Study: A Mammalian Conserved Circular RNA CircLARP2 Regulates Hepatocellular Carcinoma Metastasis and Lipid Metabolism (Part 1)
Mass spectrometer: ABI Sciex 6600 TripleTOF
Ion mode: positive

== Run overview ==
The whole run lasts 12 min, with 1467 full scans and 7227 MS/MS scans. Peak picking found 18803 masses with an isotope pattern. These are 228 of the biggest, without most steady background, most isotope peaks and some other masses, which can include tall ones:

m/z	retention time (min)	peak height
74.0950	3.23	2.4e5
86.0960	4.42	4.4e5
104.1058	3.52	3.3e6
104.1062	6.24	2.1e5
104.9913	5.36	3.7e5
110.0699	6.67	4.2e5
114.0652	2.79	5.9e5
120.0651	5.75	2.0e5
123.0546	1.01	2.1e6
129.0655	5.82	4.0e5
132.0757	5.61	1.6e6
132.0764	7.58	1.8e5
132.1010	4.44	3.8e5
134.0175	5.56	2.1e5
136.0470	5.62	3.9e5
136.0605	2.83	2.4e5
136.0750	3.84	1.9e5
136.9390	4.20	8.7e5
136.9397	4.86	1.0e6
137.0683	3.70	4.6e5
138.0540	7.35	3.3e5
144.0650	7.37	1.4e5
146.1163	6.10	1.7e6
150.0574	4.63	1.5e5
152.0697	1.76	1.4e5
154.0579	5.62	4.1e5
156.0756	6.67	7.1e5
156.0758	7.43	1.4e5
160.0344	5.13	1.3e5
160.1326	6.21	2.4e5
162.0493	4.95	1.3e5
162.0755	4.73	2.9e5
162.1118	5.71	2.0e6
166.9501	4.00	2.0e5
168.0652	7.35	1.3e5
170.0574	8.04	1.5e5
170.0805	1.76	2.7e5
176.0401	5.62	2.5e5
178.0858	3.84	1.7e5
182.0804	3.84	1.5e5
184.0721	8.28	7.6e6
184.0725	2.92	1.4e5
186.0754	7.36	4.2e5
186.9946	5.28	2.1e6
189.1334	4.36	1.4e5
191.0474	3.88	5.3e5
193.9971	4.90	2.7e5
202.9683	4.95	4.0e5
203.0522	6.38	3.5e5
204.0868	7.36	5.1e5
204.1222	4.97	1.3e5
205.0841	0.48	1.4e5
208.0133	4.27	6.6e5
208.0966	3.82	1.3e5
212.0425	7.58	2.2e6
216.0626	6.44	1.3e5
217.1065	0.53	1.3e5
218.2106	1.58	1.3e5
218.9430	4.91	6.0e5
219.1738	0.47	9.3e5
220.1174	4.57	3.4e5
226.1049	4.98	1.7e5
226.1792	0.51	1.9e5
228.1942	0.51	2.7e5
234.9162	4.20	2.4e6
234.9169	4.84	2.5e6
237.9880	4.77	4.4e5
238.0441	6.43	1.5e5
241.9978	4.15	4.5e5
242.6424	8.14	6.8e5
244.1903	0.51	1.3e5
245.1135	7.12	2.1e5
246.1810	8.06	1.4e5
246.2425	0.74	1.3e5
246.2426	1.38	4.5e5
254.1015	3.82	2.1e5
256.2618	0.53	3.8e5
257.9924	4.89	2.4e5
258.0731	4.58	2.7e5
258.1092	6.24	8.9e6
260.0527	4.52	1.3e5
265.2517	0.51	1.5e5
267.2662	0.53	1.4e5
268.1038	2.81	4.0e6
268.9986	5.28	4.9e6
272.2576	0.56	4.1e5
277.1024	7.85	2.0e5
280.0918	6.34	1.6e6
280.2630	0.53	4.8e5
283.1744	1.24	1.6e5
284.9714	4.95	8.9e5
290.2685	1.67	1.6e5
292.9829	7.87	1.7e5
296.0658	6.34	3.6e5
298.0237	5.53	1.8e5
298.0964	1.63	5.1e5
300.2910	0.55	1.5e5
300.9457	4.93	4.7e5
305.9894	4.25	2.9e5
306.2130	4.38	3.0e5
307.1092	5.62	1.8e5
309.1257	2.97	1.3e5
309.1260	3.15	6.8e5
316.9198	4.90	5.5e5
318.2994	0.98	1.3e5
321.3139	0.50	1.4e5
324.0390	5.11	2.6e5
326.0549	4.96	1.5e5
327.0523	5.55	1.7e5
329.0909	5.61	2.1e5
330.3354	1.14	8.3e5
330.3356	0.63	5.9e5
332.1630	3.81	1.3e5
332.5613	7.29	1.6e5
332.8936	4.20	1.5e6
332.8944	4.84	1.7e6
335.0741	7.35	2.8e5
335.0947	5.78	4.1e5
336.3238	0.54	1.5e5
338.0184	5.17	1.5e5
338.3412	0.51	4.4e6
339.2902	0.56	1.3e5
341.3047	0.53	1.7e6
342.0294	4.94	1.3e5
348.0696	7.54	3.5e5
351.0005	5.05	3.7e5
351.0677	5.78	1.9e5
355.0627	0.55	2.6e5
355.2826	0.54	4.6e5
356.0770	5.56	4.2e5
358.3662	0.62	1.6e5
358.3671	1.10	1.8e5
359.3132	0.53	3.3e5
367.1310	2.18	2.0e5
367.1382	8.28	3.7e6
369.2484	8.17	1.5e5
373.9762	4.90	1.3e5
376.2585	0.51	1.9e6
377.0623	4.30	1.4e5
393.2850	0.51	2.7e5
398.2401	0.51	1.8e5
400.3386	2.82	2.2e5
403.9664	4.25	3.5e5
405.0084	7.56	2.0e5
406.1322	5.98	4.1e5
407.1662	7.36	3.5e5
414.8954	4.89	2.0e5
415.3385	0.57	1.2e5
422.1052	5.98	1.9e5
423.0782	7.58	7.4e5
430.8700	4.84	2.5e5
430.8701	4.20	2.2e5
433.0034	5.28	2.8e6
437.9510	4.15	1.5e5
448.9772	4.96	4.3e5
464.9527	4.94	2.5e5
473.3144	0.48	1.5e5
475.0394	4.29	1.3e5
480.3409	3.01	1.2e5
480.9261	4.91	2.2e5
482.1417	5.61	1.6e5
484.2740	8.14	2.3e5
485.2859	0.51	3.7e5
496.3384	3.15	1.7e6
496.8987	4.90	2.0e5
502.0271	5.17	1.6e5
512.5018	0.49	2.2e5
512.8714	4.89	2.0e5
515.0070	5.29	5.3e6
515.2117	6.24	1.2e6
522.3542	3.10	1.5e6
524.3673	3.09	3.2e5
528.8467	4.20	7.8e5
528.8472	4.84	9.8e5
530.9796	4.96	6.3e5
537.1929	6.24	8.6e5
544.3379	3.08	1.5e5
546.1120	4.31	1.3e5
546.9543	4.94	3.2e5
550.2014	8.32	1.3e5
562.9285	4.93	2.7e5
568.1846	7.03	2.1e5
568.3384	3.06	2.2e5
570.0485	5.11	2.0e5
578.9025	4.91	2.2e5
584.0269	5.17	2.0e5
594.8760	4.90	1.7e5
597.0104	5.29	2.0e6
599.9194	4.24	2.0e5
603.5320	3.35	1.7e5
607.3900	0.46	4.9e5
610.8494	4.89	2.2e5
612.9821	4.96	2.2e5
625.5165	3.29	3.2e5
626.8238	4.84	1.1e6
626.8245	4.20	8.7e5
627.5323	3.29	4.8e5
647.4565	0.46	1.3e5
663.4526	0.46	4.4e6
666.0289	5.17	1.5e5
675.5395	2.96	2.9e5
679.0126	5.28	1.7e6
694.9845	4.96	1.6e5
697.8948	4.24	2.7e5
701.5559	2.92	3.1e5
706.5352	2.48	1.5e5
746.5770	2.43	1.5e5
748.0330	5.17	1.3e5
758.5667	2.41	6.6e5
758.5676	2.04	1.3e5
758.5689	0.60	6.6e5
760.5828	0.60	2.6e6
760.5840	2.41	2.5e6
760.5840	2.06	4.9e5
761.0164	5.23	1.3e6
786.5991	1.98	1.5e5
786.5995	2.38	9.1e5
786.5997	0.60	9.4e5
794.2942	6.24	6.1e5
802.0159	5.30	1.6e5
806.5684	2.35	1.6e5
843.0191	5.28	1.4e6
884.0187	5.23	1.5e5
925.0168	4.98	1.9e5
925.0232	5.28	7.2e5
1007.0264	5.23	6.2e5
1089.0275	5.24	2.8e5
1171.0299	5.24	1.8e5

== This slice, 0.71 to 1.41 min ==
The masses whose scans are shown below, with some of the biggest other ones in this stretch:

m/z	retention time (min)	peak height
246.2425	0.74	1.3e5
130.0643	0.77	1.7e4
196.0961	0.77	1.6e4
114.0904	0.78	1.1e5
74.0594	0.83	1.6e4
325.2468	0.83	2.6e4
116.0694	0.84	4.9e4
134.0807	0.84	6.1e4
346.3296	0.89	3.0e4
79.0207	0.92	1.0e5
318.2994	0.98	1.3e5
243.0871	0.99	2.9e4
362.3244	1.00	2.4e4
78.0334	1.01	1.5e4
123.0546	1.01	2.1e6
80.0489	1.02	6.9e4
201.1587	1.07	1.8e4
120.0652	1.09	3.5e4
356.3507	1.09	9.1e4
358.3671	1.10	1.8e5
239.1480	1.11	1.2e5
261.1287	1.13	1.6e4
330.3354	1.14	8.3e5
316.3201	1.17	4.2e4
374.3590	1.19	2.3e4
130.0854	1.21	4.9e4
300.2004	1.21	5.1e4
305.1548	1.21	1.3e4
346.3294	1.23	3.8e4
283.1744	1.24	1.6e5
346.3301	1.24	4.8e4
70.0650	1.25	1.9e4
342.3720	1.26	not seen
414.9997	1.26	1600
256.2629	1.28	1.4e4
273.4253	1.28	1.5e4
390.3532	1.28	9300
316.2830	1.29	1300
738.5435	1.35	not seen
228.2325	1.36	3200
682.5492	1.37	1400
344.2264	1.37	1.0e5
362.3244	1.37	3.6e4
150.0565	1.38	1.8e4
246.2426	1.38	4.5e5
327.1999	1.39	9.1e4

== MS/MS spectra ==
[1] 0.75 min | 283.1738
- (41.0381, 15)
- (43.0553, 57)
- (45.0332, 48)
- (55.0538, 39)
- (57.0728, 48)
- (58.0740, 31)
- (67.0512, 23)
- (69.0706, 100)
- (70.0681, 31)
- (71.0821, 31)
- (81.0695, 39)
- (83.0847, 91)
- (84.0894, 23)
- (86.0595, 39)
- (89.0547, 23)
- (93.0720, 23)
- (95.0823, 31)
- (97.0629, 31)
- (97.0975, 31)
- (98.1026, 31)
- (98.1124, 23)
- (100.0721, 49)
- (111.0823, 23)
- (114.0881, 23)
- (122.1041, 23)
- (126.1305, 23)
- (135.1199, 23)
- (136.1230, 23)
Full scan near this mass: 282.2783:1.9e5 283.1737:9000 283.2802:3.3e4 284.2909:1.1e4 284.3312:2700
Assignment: Ion formula C12H27O7+; adduct and structure open. This scan alone may not settle the call. Some main peaks are unassigned, so the spectrum may be mixed. The spectrum may be mixed.

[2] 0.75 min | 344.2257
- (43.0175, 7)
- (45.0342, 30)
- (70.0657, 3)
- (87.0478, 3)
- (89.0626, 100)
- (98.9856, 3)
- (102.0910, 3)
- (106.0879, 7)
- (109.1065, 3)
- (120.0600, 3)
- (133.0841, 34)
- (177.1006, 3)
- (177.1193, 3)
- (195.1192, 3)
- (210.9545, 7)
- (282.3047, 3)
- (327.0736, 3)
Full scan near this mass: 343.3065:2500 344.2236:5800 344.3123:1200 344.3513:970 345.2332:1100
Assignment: Tentative composition C14H34NO8+. Another ion of the same compound would help confirm this. Some main peaks are unassigned, so the spectrum may be mixed.

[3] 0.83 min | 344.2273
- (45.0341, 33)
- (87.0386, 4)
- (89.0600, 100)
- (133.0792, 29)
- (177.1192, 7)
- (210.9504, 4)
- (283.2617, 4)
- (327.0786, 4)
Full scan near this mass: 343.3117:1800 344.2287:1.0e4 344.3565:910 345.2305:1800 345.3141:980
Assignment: Tentatively heptaethylene glycol, OCCOCCOCCOCCOCCOCCOCCO or a related isomer (C14H30O8, [M+NH4]+). Confidence 0.57.
Peak formulas, by exact mass: m/z 89.0600 C4H9O2+; m/z 45.0341 C2H5O+
Possible structures for C14H30O8 [M+NH4]+ (probability): 0.33 heptaethylene glycol, OCCOCCOCCOCCOCCOCCOCCO; 0.67 something else

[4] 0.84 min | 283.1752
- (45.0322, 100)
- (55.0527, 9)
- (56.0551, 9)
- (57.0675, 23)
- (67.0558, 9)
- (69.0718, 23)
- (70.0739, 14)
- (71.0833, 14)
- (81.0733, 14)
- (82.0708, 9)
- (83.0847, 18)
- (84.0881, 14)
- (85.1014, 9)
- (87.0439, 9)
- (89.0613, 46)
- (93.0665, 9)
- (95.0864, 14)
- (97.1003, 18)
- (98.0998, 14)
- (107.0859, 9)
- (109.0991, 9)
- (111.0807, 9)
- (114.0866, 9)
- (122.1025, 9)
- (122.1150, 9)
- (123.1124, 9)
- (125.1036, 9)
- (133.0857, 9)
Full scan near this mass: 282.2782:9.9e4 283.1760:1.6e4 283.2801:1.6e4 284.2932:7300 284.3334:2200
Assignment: Ion formula C12H27O7+; adduct and structure open. This scan alone may not settle the call. Some main peaks are unassigned, so the spectrum may be mixed. The spectrum may be mixed.

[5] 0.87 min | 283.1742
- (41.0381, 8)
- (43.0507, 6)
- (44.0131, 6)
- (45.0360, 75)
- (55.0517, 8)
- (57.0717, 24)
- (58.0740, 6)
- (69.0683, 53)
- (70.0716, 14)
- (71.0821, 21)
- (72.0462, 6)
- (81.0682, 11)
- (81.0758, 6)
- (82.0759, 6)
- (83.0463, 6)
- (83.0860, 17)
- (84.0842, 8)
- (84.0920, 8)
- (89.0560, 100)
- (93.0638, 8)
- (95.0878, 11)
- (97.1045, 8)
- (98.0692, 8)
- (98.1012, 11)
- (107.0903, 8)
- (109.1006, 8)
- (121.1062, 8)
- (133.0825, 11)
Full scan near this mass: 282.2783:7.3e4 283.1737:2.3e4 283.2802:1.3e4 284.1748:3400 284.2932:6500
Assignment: Ion formula C12H27O7+; adduct and structure open. This scan alone may not settle the call. Some main peaks are unassigned, so the spectrum may be mixed.

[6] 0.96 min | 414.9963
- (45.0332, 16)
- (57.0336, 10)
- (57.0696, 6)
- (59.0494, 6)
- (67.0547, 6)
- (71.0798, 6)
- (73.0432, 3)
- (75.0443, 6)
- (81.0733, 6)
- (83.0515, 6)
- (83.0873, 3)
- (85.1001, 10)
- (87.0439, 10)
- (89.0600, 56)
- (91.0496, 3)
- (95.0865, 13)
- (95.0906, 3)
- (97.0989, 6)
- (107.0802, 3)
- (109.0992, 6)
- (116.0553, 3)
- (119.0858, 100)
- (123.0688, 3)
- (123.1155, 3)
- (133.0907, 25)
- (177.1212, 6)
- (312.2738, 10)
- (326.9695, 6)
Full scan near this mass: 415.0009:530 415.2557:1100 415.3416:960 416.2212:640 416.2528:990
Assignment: Fragments with one fitting formula: 119.0858 C9H11+, 95.0865 C7H11+, 89.0600 C4H9O2+, 87.0439 C4H7O2+, 85.1001 C6H13+, 75.0443 C3H7O2+, 67.0547 C5H7+, 59.0494 C3H7O+, 57.0696 C4H9+, 57.0336 C3H5O+, 45.0332 C2H5O+. Possible markers: 89.0600 (polyethylene glycol unit).

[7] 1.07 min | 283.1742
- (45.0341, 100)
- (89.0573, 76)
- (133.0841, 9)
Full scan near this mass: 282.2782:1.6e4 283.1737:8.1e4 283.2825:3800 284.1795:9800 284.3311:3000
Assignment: Tentatively Hexaethylene glycol, OCCOCCOCCOCCOCCOCCO (C12H26O7, [M+H]+). Confidence 0.68. Likely class: Organooxygen compounds. This scan alone may not settle the call.
Peak formulas, by exact mass: m/z 45.0341 C2H5O+
Possible structures for C12H26O7 [M+H]+ (probability): 0.68 Hexaethylene glycol, OCCOCCOCCOCCOCCOCCO; 0.32 something else

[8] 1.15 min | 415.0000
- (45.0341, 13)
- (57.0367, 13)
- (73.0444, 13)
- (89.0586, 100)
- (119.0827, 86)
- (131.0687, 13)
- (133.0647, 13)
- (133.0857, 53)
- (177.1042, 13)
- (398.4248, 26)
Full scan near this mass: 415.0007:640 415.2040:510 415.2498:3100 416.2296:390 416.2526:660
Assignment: Fragments with one fitting formula: 89.0586 C4H9O2+, 45.0341 C2H5O+. Possible markers: 89.0586 (polyethylene glycol unit). The spectrum may be mixed.

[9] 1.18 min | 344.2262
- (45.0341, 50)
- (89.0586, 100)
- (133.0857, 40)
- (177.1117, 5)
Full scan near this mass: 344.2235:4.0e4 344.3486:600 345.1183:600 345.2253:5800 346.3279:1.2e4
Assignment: C14H30O8, seen as [M+NH4]+; assigned to heptaethylene glycol, OCCOCCOCCOCCOCCOCCOCCO. Confidence 0.96. Likely class: Organooxygen compounds.
Peak formulas, by exact mass: m/z 177.1117 C8H17O4+ from *CCOCCOCCOCCO; m/z 133.0857 C6H13O3+ from *CCOCCOCCO; m/z 89.0586 C4H9O2+ from *CCOCCO; m/z 45.0341 C2H5O+
Possible structures for C14H30O8 [M+NH4]+ (probability): 0.96 heptaethylene glycol, OCCOCCOCCOCCOCCOCCOCCO; 0.04 something else

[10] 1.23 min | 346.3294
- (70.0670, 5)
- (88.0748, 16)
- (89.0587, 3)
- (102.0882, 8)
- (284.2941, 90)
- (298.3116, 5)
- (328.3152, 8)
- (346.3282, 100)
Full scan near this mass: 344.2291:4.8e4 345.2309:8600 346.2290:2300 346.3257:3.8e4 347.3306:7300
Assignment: Tentatively 2-[2-(2-hydroxyethoxy)ethyl-tetradecylamino]ethanol, CCCCCCCCCCCCCCN(CCO)CCOCCO or a related isomer (C20H43NO3, [M+H]+). Confidence 0.51. Likely class: Organonitrogen compounds.
Peak formulas, by exact mass: m/z 346.3282 precursor; m/z 298.3116 C19H40NO+ loss of CH4O2; m/z 284.2941 C18H38NO+ loss of C2H6O2; m/z 88.0748 C4H10NO+
Possible structures for C20H43NO3 [M+H]+ (probability): 0.37 2-[2-(2-hydroxyethoxy)ethyl-tetradecylamino]ethanol, CCCCCCCCCCCCCCN(CCO)CCOCCO; 0.63 something else

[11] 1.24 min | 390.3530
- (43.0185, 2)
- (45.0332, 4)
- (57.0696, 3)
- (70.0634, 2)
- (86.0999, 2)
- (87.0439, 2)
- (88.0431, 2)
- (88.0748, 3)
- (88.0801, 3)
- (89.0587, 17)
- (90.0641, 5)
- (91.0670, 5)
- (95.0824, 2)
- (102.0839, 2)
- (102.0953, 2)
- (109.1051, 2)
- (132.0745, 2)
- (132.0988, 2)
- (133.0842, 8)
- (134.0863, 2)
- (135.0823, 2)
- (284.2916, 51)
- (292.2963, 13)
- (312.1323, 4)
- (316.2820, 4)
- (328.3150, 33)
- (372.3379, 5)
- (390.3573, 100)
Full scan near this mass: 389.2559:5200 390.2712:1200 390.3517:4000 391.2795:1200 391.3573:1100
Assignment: Fragments with one fitting formula: 89.0587 C4H9O2+, 88.0748 C4H10NO+, 57.0696 C4H9+, 45.0332 C2H5O+. Possible markers: 89.0587 (polyethylene glycol unit).

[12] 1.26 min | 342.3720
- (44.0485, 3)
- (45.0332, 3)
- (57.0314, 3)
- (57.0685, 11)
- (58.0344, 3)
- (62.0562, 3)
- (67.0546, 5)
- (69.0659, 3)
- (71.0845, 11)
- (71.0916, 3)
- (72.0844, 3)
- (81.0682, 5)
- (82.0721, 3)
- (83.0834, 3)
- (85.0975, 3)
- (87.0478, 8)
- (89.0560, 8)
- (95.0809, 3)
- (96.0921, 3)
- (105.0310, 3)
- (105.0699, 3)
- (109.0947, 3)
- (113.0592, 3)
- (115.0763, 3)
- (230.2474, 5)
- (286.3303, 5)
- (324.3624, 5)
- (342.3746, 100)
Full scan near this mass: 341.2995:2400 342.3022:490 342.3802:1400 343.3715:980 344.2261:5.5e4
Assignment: Tentative composition C22H48NO+. This spectrum alone may not be enough to confirm it.

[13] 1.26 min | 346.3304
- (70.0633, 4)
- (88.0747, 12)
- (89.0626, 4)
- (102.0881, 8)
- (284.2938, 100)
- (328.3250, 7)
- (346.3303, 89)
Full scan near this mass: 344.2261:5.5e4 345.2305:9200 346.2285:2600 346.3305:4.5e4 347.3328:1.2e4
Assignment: Tentatively 2-[2-(2-hydroxyethoxy)ethyl-tetradecylamino]ethanol, CCCCCCCCCCCCCCN(CCO)CCOCCO or a related isomer (C20H43NO3, [M+H]+). Confidence 0.51. Likely class: Organonitrogen compounds.
Peak formulas, by exact mass: m/z 346.3303 precursor; m/z 284.2938 C18H38NO+ loss of C2H6O2; m/z 88.0747 C4H10NO+
Possible structures for C20H43NO3 [M+H]+ (probability): 0.38 2-[2-(2-hydroxyethoxy)ethyl-tetradecylamino]ethanol, CCCCCCCCCCCCCCN(CCO)CCOCCO; 0.62 something else

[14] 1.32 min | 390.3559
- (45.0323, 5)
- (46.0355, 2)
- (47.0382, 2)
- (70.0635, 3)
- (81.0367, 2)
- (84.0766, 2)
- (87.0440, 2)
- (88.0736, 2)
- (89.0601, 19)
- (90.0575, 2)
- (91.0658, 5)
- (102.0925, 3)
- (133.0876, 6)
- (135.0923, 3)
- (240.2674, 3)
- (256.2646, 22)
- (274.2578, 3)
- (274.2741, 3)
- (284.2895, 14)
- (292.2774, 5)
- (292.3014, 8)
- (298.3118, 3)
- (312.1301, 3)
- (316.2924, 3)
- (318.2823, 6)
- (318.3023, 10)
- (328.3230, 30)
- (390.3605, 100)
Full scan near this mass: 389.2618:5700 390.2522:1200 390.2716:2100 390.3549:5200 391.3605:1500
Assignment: Fragments with one fitting formula: 89.0601 C4H9O2+, 87.0440 C4H7O2+, 45.0323 C2H5O+. Possible markers: 89.0601 (polyethylene glycol unit).

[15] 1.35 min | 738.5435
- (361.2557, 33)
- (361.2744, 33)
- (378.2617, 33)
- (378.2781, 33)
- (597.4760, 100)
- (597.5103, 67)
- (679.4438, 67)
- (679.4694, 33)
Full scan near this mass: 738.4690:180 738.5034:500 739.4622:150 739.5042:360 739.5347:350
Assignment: Tentative composition C42H77NO7P+. Confidence 0.60.
Peak formulas, by exact mass: m/z 679.4694 C39H68O7P+ loss of C3H9N; m/z 378.2617 C22H36NO4+; m/z 361.2744 C23H37O3+

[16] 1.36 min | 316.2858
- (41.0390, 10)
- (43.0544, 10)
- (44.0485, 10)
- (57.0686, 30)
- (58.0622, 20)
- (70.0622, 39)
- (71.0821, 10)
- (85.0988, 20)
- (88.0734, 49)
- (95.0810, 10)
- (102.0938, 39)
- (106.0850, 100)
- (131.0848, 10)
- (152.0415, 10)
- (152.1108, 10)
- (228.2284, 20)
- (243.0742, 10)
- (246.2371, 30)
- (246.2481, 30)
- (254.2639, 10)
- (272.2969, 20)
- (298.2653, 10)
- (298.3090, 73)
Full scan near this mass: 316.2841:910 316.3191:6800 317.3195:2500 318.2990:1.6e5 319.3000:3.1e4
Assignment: Tentative composition C18H38NO3+. This scan alone may not settle the call. The spectrum may be mixed.

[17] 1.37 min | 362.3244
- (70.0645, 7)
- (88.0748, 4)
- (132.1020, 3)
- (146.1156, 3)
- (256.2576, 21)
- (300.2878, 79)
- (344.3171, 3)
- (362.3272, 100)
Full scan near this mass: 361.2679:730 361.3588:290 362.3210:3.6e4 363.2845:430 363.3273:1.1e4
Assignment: Ion C20H44NO4+, likely [M+H]+ of C20H43NO4; structure open. Confidence 0.84. Likely class: Organonitrogen compounds.
Peak formulas, by exact mass: m/z 362.3272 precursor; m/z 344.3171 C20H42NO3+ loss of H2O; m/z 300.2878 C18H38NO2+ loss of C2H6O2; m/z 88.0748 C4H10NO+; m/z 70.0645 C4H8N+
Possible structures for C20H43NO4 [M+H]+ (probability): 0.36 CCCCCCCCCCCCN(CCOCCO)CCOCCO; 0.64 something else

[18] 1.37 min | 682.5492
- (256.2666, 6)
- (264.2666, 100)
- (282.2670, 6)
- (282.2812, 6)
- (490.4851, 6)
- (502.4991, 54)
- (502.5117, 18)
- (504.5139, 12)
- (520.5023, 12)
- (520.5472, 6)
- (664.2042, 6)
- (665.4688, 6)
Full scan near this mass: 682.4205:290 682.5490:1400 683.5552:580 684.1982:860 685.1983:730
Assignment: Tentative composition C40H74NO7+. What was isolated is the M+2 isotope of that ion. Confidence 0.52.

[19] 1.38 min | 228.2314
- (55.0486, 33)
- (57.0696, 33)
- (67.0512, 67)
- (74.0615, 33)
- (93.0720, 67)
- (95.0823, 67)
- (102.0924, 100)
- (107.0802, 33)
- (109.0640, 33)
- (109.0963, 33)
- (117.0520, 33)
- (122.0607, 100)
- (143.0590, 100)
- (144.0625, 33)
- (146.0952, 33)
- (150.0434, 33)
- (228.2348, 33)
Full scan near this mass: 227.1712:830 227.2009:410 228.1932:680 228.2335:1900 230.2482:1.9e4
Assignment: Tentative composition C14H30NO+. This scan alone may not settle the call. Some main peaks are unassigned, so the spectrum may be mixed.

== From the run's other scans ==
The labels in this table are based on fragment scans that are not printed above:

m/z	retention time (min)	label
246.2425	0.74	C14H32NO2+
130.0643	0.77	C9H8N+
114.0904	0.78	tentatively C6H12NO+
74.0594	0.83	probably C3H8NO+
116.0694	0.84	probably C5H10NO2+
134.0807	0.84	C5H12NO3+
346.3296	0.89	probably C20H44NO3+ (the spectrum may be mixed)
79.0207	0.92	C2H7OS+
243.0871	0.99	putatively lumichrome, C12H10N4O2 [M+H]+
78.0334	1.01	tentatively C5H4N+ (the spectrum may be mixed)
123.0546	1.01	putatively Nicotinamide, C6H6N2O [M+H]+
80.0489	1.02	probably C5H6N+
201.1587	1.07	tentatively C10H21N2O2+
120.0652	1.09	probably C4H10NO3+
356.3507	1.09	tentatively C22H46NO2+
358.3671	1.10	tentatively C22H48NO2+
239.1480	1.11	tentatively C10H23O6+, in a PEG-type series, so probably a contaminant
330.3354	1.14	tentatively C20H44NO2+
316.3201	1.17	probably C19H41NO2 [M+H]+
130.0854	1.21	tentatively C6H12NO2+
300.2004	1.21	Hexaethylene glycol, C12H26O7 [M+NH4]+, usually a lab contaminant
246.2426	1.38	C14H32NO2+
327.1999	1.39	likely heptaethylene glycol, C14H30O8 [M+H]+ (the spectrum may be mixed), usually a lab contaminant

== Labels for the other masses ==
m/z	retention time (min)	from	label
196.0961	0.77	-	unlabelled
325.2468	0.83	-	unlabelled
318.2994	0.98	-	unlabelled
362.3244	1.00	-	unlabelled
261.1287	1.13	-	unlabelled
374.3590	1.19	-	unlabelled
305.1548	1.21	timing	probably [M+Na]+ of the molecule that gives 300.2004 (Hexaethylene glycol), usually a lab contaminant
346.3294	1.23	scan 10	tentatively 2-[2-(2-hydroxyethoxy)ethyl-tetradecylamino]ethanol or an isomer, C20H43NO3 [M+H]+, usually a lab contaminant
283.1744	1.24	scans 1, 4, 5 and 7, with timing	probably [M+H]+ of the molecule that gives 300.2004 (Hexaethylene glycol), usually a lab contaminant
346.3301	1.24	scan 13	tentatively 2-[2-(2-hydroxyethoxy)ethyl-tetradecylamino]ethanol or an isomer, C20H43NO3 [M+H]+, usually a lab contaminant
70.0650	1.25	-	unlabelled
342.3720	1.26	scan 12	tentatively C22H48NO+ (not in the survey scan, so doubtful)
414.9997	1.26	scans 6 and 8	unlabelled
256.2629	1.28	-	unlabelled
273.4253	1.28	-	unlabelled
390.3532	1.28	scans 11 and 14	unlabelled
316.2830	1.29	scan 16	tentatively C18H38NO3+ (the spectrum may be mixed)
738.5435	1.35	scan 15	tentatively C42H77NO7P+ (not in the survey scan, so doubtful)
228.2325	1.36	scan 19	tentatively C14H30NO+ (the spectrum may be mixed)
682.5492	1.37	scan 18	perhaps an isotope peak of C40H74NO7+
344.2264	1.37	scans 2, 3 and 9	heptaethylene glycol, C14H30O8 [M+NH4]+, usually a lab contaminant
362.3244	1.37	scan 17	probably C20H43NO4 [M+H]+
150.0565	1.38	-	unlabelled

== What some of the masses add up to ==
- At 1.21 min, 3 masses probably come from one molecule, Hexaethylene glycol (C12H26O7), usually a lab contaminant: 300.2004 [M+NH4]+, 283.1744 [M+H]+ and 305.1548 [M+Na]+.